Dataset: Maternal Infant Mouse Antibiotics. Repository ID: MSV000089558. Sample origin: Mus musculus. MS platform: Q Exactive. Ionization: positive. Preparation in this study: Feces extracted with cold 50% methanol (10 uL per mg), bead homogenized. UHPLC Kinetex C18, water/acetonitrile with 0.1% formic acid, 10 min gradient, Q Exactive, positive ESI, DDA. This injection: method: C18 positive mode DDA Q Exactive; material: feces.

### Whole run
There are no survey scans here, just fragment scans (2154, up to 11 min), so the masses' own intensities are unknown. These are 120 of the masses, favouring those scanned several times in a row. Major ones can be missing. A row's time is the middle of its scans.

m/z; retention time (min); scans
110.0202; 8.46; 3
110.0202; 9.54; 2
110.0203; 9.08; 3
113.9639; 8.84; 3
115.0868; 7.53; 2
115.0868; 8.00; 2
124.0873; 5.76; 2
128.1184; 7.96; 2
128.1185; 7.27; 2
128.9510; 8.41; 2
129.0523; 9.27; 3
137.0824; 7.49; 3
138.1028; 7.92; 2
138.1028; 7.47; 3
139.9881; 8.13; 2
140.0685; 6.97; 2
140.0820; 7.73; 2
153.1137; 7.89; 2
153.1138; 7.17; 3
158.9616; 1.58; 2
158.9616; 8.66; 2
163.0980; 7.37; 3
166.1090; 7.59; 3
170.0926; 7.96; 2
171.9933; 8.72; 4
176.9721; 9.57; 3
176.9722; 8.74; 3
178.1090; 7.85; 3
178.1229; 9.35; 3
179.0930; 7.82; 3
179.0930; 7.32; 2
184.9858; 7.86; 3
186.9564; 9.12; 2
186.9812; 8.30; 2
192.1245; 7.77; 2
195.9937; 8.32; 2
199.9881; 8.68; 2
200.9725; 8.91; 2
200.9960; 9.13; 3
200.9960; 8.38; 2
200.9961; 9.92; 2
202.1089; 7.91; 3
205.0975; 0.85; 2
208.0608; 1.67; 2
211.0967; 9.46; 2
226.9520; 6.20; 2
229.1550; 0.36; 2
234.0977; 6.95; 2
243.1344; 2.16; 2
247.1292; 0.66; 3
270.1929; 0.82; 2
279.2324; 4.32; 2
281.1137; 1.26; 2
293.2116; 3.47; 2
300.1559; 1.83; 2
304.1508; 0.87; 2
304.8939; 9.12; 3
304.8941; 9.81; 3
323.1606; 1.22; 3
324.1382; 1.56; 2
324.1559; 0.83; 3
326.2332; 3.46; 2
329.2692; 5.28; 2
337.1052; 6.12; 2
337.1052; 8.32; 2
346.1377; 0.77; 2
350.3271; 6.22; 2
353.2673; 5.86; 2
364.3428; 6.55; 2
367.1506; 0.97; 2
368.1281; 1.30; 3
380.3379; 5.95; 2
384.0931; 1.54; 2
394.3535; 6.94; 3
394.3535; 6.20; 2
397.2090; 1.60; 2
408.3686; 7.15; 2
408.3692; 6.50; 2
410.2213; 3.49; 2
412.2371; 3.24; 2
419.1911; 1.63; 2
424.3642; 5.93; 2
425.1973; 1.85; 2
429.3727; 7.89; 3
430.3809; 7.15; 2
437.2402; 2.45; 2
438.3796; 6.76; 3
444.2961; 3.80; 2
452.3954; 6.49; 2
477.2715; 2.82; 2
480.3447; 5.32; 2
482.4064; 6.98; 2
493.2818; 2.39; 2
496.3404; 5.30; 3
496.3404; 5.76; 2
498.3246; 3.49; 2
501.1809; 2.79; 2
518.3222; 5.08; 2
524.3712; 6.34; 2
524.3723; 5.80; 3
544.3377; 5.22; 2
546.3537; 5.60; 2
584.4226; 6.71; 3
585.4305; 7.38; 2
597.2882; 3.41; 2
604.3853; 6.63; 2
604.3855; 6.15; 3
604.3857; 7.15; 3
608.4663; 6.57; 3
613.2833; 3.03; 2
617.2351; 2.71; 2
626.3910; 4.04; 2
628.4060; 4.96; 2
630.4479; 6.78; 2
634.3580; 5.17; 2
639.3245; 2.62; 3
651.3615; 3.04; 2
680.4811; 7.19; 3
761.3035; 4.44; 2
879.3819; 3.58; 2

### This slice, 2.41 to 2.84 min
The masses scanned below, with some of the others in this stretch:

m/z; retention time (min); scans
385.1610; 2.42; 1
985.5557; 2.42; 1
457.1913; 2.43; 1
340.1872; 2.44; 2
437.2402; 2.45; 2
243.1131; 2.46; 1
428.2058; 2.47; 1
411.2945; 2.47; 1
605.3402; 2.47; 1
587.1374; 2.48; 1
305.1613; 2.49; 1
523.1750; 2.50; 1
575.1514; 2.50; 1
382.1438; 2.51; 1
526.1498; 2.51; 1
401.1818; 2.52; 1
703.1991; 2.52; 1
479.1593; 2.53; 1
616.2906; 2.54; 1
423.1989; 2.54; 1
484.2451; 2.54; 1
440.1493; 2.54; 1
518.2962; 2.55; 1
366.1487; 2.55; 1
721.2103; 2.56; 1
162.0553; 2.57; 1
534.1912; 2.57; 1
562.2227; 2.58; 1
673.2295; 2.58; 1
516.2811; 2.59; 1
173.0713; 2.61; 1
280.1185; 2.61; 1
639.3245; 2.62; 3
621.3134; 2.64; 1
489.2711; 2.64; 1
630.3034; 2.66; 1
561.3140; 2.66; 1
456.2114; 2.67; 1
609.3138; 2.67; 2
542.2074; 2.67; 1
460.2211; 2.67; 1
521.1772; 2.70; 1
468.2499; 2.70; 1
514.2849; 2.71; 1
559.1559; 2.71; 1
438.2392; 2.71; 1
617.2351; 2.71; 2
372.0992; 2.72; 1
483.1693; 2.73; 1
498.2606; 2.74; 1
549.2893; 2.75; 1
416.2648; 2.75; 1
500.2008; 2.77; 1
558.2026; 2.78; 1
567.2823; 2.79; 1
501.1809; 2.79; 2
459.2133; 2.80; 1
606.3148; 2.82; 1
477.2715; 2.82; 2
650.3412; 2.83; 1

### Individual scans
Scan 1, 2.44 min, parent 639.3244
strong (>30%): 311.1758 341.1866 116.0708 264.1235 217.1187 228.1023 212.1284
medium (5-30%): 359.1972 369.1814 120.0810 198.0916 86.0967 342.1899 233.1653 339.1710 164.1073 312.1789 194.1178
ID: Ion C30H47N4O11+, likely [M+H]+ of C30H46N4O11; structure open. Estimated probability 0.90.
Candidates for C30H46N4O11 [M+H]+, with the chance of each:
CC(C)CC(NC(=O)C(Cc1ccccc1)NCC(=O)C(O)C(O)C(O)CO)C(=O)NC(C(=O)N1CCCC1C(=O)O)C(C)O (in silico): 0.11
something else: 0.89
Peak formulas, by exact mass:
369.1814: C21H25N2O4+
359.1972: C20H27N2O4+
341.1866: C20H25N2O3+
339.1710: C20H23N2O3+
311.1758: C19H23N2O2+
264.1235: C14H18NO4+
233.1653: C14H21N2O+
228.1023: C14H14NO2+
217.1187: C9H17N2O4+
212.1284: C11H18NO3+
198.0916: C13H12NO+
194.1178: C11H16NO2+
164.1073: C10H14NO+
120.0810: C8H10N+
116.0708: C5H10NO2+
86.0967: C5H12N+

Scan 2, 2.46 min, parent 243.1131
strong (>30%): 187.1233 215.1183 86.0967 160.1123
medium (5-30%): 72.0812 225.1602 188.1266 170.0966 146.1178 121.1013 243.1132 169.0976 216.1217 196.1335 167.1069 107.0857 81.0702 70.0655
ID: Ion formula probably C14H15N2O2+. This spectrum alone may not be enough to confirm it. Estimated probability 0.71.
Peak formulas, by exact mass:
243.1132: precursor
215.1183: C13H15N2O+
187.1233: C12H15N2+
170.0966: C12H12N+
160.1123: C11H14N+
107.0857: C8H11+
81.0702: C6H9+
72.0812: C4H10N+
70.0655: C4H8N+

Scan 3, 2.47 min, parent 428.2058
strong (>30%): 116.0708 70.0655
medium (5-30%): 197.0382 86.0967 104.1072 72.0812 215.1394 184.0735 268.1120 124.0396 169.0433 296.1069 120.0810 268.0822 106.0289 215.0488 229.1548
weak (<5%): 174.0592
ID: Ion formula probably C17H35NO9P+. This scan alone may not settle the call. Estimated probability 0.71.
Peak formulas, by exact mass:
184.0735: C5H15NO4P+
124.0396: C6H6NO2+
120.0810: C8H10N+
116.0708: C5H10NO2+
106.0289: C6H4NO+
104.1072: C5H14NO+
86.0967: C5H12N+
72.0812: C4H10N+
70.0655: C4H8N+

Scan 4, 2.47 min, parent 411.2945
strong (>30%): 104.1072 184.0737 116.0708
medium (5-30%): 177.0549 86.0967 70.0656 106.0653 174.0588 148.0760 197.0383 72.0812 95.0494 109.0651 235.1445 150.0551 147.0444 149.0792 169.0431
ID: Small ions: 116.0708 C5H10NO2+, 109.0651 C7H9O+, 106.0653 C7H8N+, 104.1072 C5H14NO+, 95.0494 C6H7O+, 86.0967 C5H12N+, 72.0812 C4H10N+, 70.0656 C4H8N+. Commonly read as 104.1072 (choline), 70.0656 (proline immonium), though other structures fit. No confident formula. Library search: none.

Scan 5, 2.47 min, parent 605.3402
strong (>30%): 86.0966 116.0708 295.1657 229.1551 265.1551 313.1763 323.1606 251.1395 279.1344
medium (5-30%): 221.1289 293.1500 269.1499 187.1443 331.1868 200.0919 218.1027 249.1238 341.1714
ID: Ion C27H49N4O11+, likely [M+H]+ of C27H48N4O11; structure open. Estimated probability 0.91.
Peak formulas, by exact mass:
341.1714: C16H25N2O6+
331.1868: C15H27N2O6+
323.1606: C16H23N2O5+
313.1763: C15H25N2O5+
295.1657: C15H23N2O4+
293.1500: C15H21N2O4+
279.1344: C14H19N2O4+
269.1499: C13H21N2O4+
265.1551: C14H21N2O3+
251.1395: C13H19N2O3+
249.1238: C13H17N2O3+
229.1551: C11H21N2O3+
221.1289: C12H17N2O2+
218.1027: C9H16NO5+
200.0919: C9H14NO4+
187.1443: C9H19N2O2+
116.0708: C5H10NO2+
86.0966: C5H12N+

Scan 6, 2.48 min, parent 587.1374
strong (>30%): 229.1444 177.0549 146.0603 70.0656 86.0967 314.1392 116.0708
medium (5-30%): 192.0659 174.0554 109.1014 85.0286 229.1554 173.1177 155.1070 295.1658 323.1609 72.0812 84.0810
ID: Small ions: 173.1177 C9H17O3+, 155.1070 C9H15O2+, 116.0708 C5H10NO2+, 109.1014 C8H13+, 86.0967 C5H12N+, 85.0286 C4H5O2+, 84.0810 C5H10N+, 72.0812 C4H10N+, 70.0656 C4H8N+. Commonly read as 86.0967 (leucine or isoleucine immonium), 70.0656 (proline immonium), though other structures fit. Formula candidates: C23H27N2O16+ 0.29. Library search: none.

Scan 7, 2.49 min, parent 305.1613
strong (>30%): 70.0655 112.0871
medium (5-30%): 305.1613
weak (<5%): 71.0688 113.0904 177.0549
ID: Ion formula probably C15H21N4O3+. Estimated probability 0.54.
Candidates for C15H20N4O3 [M+H]+, with the chance of each:
COc1cc(C=CC(=O)NC2CCCN2C(=N)N)ccc1O (in silico): 0.13
something else: 0.87
Peak formulas, by exact mass:
305.1613: precursor
112.0871: C5H10N3+
70.0655: C4H8N+

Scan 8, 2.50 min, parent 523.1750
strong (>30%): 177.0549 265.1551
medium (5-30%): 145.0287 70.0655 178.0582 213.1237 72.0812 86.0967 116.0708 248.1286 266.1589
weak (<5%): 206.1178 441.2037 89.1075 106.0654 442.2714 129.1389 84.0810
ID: Small ions: 116.0708 C5H10NO2+, 86.0967 C5H12N+, 72.0812 C4H10N+, 70.0655 C4H8N+. Formula candidates: C24H31N2O9S+ 0.35. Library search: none.

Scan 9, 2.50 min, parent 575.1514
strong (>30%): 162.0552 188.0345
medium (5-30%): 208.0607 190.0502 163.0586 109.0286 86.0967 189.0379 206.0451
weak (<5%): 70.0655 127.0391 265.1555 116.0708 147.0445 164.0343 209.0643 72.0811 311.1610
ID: Small ions: 109.0286 C6H5O2+, 86.0967 C5H12N+. No confident formula. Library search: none.

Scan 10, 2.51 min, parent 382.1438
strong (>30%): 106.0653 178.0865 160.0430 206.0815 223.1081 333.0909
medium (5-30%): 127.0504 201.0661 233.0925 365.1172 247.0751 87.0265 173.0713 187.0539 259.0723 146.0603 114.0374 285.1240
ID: Ion C17H24N3O5S+, likely [M+H]+ of C17H23N3O5S; structure open. Estimated probability 0.80.
Candidates for C17H23N3O5S [M+H]+, with the chance of each:
COC(=O)C(NC(=O)C(N)c1ccccc1)C1NC(C(=O)O)C(C)(C)S1 (in silico): 0.14
something else: 0.86
Peak formulas, by exact mass:
365.1172: C17H21N2O5S+
333.0909: C16H17N2O4S+
285.1240: C16H17N2O3+
259.0723: C13H11N2O4+
247.0751: C9H15N2O4S+
233.0925: C12H13N2O3+
223.1081: C11H15N2O3+
206.0815: C11H12NO3+
201.0661: C11H9N2O2+
178.0865: C10H12NO2+
173.0713: C10H9N2O+
160.0430: C6H10NO2S+
146.0603: C9H8NO+
127.0504: C5H7N2O2+
114.0374: C5H8NS+
106.0653: C7H8N+
87.0265: C4H7S+

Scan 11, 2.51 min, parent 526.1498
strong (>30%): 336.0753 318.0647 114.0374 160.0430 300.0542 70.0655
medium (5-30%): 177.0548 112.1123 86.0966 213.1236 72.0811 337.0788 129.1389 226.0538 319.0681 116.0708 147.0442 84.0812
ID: Ion formula probably C22H28N3O10S+. Estimated probability 0.70.
Peak formulas, by exact mass:
336.0753: C12H18NO8S+
318.0647: C12H16NO7S+
300.0542: C12H14NO6S+
226.0538: C10H12NO3S+
213.1236: C10H17N2O3+
177.0548: C10H9O3+
160.0430: C6H10NO2S+
147.0442: C9H7O2+
129.1389: C7H17N2+
116.0708: C5H10NO2+
114.0374: C5H8NS+
112.1123: C7H14N+
86.0966: C5H12N+
84.0812: C5H10N+
72.0811: C4H10N+
70.0655: C4H8N+

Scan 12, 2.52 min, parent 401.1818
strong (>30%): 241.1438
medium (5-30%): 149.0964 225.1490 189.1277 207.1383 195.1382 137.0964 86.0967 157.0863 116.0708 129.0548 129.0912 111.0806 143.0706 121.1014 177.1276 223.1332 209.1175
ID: Losses from the precursor: C6H8O6 to 225.1490. Small ions: 157.0863 C8H13O3+, 149.0964 C10H13O+, 143.0706 C7H11O3+, 137.0964 C9H13O+, 129.0912 C7H13O2+, 129.0548 C6H9O3+, 121.1014 C9H13+, 116.0708 C5H10NO2+, 111.0806 C7H11O+, 86.0967 C5H12N+. Formula candidates: C19H29O9+ 0.36. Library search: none.

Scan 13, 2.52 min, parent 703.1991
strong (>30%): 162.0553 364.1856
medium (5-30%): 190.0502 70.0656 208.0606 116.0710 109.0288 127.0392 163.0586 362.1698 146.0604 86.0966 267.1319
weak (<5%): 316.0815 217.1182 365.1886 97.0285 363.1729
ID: Small ions: 127.0392 C6H7O3+, 116.0710 C5H10NO2+, 109.0288 C6H5O2+, 86.0966 C5H12N+, 70.0656 C4H8N+. Commonly read as 70.0656 (proline immonium), though other structures fit. No confident formula. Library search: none.

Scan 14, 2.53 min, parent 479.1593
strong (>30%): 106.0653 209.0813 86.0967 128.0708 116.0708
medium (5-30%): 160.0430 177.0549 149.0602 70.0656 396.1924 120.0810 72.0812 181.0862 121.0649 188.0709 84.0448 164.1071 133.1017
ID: Ion C21H27N4O7S+, likely [M+H]+ of C21H26N4O7S; structure open. This scan alone may not settle the call. Estimated probability 0.90.
Candidates, with the chance of each:
CC1(C)SC2C(NC(=O)C(NC(=O)CCC(N)C(=O)O)c3ccccc3)C(=O)N2C1C(=O)O as [M+H]+ (in silico): 0.16
Lenampicillin, Cc1oc(=O)oc1COC(=O)C1N2C(=O)C(NC(=O)C(N)c3ccccc3)C2SC1(C)C as [M+NH4]+: 0.06
something else: 0.78
Peak formulas, by exact mass:
209.0813: C11H13O4+
188.0709: C11H10NO2+
181.0862: C10H13O3+
177.0549: C10H9O3+
164.1071: C10H14NO+
160.0430: C6H10NO2S+
149.0602: C9H9O2+
133.1017: C10H13+
128.0708: C6H10NO2+
121.0649: C8H9O+
120.0810: C8H10N+
116.0708: C5H10NO2+
106.0653: C7H8N+
86.0967: C5H12N+
84.0448: C4H6NO+
72.0812: C4H10N+
70.0656: C4H8N+

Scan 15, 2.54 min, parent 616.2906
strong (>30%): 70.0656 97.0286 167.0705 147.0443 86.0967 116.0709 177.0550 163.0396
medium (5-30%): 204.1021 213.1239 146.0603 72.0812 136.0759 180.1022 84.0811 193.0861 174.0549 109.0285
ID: Small ions: 136.0759 C8H10NO+, 116.0709 C5H10NO2+, 109.0285 C6H5O2+, 97.0286 C5H5O2+, 86.0967 C5H12N+, 84.0811 C5H10N+, 72.0812 C4H10N+, 70.0656 C4H8N+. Commonly read as 136.0759 (tyrosine immonium), 86.0967 (leucine or isoleucine immonium), 84.0811 (lysine or pipecolate immonium), though other structures fit. Formula candidates: C36H42NO8+ 0.35. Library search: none.

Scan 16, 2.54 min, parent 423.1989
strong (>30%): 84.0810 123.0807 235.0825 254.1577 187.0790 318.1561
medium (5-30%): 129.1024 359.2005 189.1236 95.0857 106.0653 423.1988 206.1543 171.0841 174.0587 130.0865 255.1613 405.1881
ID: Ion C18H35N2O5S2+, likely [M+H]+ of C18H34N2O5S2; structure open. This scan alone may not settle the call. Estimated probability 0.75.
Peak formulas, by exact mass:
423.1988: precursor
405.1881: C18H33N2O4S2+
359.2005: C17H31N2O4S+
318.1561: C15H28NO2S2+
254.1577: C14H24NOS+
235.0825: C10H19O2S2+
206.1543: C13H20NO+
189.1236: C8H17N2O3+
187.0790: C9H15O2S+
174.0587: C7H12NO2S+
171.0841: C9H15OS+
130.0865: C6H12NO2+
129.1024: C6H13N2O+
123.0807: C8H11O+
106.0653: C7H8N+
95.0857: C7H11+
84.0810: C5H10N+

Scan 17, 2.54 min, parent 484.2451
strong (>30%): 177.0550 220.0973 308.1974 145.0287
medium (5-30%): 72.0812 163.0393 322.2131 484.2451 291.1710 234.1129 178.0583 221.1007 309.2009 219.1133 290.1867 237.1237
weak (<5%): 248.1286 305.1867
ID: Tentative: Caffeoyl,feruloyl-spermidine (C26H33N3O6, [M+H]+), COc1cc(C=CC(=O)NCCCCNCCCNC(=O)C=Cc2ccc(O)c(O)c2)ccc1O, or a close isomer.
Peak formulas, by exact mass:
484.2451: precursor
322.2131: C17H28N3O3+
308.1974: C16H26N3O3+
291.1710: C16H23N2O3+
248.1286: C14H18NO3+
220.0973: C12H14NO3+
177.0550: C10H9O3+
163.0393: C9H7O3+

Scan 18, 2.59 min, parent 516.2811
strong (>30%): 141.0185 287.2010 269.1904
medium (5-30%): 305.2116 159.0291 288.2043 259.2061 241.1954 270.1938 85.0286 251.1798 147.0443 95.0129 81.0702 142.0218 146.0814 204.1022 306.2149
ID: Ion C25H42NO10+, likely [M+NH4]+ of C25H38O10; structure open. Estimated probability 0.93.
Peak formulas, by exact mass:
305.2116: C19H29O3+
287.2010: C19H27O2+
269.1904: C19H25O+
259.2061: C18H27O+
251.1798: C19H23+
241.1954: C18H25+
204.1022: C12H14NO2+
159.0291: C6H7O5+
147.0443: C9H7O2+
141.0185: C6H5O4+
95.0129: C5H3O2+
85.0286: C4H5O2+
81.0702: C6H9+

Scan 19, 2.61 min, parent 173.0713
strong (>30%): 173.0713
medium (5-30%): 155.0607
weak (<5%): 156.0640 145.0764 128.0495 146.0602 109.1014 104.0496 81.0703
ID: Ion C10H9N2O+, likely [M+H]+ of C10H8N2O; structure open. Estimated probability 0.99.
Peak formulas, by exact mass:
173.0713: precursor
155.0607: C10H7N2+

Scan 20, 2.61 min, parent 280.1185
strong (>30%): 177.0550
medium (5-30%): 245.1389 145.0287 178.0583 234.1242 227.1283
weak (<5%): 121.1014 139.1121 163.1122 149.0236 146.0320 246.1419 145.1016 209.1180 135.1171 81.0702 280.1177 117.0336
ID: The ion is C14H18NO5+. Estimated probability 0.96.
Peak formulas, by exact mass:
280.1177: precursor
177.0550: C10H9O3+
145.0287: C9H5O2+
121.1014: C9H13+

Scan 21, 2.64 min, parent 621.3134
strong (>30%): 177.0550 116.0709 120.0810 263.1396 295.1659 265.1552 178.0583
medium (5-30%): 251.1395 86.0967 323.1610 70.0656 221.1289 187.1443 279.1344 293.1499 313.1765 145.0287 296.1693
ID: Appears at about the same time as scan 1, and the two masses fit one molecule, C30H46N4O11, as [M+H]+ there and [M+H-H2O]+ here. That would make the ion C30H45N4O10+.
Candidates for C30H44N4O10 [M+H]+, with the chance of each:
CC=C(NCC(=O)C(O)C(O)C(O)CO)C(=O)NC(CC(C)C)C(=O)NC(Cc1ccccc1)C(=O)N1CCCC1C(=O)O (in silico): 0.08
CC=C(NCC(=O)C(O)C(O)C(O)CO)C(=O)NC(C(=O)NC(Cc1ccccc1)C(=O)N1CCCC1C(=O)O)C(C)CC (in silico): 0.06
something else: 0.86
Peak formulas, by exact mass:
323.1610: C16H23N2O5+
313.1765: C15H25N2O5+
295.1659: C15H23N2O4+
293.1499: C15H21N2O4+
279.1344: C14H19N2O4+
265.1552: C14H21N2O3+
263.1396: C14H19N2O3+
251.1395: C13H19N2O3+
221.1289: C12H17N2O2+
187.1443: C9H19N2O2+
177.0550: C10H9O3+
145.0287: C9H5O2+
120.0810: C8H10N+
116.0709: C5H10NO2+
86.0967: C5H12N+
70.0656: C4H8N+

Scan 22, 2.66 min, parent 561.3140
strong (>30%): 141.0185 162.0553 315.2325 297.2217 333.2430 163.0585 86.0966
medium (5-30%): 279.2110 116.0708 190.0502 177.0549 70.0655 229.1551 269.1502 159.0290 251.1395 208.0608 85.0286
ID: Small ions: 159.0290 C6H7O5+, 141.0185 C6H5O4+, 116.0708 C5H10NO2+, 86.0966 C5H12N+, 85.0286 C4H5O2+, 70.0655 C4H8N+. Commonly read as 86.0966 (leucine or isoleucine immonium), 70.0655 (proline immonium), though other structures fit. No confident formula. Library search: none.

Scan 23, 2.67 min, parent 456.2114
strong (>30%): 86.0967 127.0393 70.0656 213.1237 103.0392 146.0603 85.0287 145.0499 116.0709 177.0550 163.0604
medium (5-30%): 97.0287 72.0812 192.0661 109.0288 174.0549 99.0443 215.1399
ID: Small ions: 163.0604 C6H11O5+, 145.0499 C6H9O4+, 127.0393 C6H7O3+, 116.0709 C5H10NO2+, 109.0288 C6H5O2+, 103.0392 C4H7O3+, 99.0443 C5H7O2+, 97.0287 C5H5O2+, 86.0967 C5H12N+, 85.0287 C4H5O2+, 72.0812 C4H10N+, 70.0656 C4H8N+. Commonly read as 163.0604 (hexose oxonium), 86.0967 (leucine or isoleucine immonium), 70.0656 (proline immonium), though other structures fit. Formula candidates: C22H31N3NaO6+ 0.15. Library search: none.

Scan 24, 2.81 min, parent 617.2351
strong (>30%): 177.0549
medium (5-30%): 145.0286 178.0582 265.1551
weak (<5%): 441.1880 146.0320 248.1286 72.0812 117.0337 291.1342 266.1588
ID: The ion is C30H37N2O12+. Estimated probability 0.99.
Peak formulas, by exact mass:
265.1551: C14H21N2O3+
177.0549: C10H9O3+
145.0286: C9H5O2+

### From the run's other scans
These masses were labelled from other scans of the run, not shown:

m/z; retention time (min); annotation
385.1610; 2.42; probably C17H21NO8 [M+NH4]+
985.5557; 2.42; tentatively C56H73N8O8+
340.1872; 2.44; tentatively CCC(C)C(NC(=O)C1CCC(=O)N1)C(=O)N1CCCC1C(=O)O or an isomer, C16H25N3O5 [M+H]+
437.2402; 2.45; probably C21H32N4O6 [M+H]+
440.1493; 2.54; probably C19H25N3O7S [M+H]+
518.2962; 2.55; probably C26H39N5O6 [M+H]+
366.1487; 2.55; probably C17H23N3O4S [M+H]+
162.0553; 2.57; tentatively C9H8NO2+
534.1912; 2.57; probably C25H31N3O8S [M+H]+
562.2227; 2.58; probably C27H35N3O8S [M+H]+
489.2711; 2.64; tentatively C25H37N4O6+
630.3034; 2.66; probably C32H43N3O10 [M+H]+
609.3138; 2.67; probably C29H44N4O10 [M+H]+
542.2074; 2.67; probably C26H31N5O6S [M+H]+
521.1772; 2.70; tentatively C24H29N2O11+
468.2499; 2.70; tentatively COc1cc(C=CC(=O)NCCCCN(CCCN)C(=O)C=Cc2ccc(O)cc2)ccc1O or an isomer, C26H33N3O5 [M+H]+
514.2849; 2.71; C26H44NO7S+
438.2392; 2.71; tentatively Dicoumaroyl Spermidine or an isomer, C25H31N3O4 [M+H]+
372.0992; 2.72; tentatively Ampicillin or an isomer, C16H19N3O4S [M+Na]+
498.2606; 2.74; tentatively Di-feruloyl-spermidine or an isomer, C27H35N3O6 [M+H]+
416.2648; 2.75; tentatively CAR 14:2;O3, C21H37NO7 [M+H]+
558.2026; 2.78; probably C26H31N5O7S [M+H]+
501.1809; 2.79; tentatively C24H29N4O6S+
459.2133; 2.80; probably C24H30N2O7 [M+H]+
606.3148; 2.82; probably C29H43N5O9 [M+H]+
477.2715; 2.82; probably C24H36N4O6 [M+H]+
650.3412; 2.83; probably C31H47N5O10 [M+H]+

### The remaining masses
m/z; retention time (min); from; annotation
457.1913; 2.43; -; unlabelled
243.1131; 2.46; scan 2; tentatively C14H15N2O2+
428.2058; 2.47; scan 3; tentatively C17H35NO9P+
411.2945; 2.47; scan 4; unlabelled
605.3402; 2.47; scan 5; probably C27H48N4O11 [M+H]+
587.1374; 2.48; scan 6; unlabelled
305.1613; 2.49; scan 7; tentatively C15H21N4O3+
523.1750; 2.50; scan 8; unlabelled
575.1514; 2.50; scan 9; unlabelled
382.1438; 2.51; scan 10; probably C17H23N3O5S [M+H]+
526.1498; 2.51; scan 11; tentatively C22H28N3O10S+
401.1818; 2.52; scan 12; unlabelled
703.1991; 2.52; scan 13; unlabelled
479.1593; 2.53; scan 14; probably C21H26N4O7S [M+H]+
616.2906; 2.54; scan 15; unlabelled
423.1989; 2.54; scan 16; probably C18H34N2O5S2 [M+H]+
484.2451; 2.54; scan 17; tentatively Caffeoyl,feruloyl-spermidine or an isomer, C26H33N3O6 [M+H]+
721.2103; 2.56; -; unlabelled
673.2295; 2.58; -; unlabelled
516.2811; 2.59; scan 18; probably C25H38O10 [M+NH4]+
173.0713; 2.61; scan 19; probably C10H8N2O [M+H]+
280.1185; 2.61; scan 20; C14H18NO5+
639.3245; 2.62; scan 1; probably C30H46N4O11 [M+H]+
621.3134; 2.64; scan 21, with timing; probably [M+H-H2O]+ of the molecule that gives 639.3245 (C30H46N4O11)
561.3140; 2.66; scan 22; unlabelled
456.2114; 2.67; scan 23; unlabelled
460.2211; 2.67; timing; probably [M+Na]+ of the molecule that gives 438.2392 (tentatively Dicoumaroyl Spermidine or an isomer)
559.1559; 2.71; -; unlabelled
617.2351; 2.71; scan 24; C30H37N2O12+
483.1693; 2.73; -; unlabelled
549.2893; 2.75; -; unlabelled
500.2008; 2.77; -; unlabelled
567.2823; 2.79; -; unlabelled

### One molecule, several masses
- At 2.62 min, 2 masses probably come from one molecule, C30H46N4O11: 639.3245 [M+H]+ and 621.3134 [M+H-H2O]+.
- At 2.71 min, 2 masses probably come from one molecule, tentatively Dicoumaroyl Spermidine or an isomer (C25H31N3O4): 438.2392 [M+H]+ and 460.2211 [M+Na]+.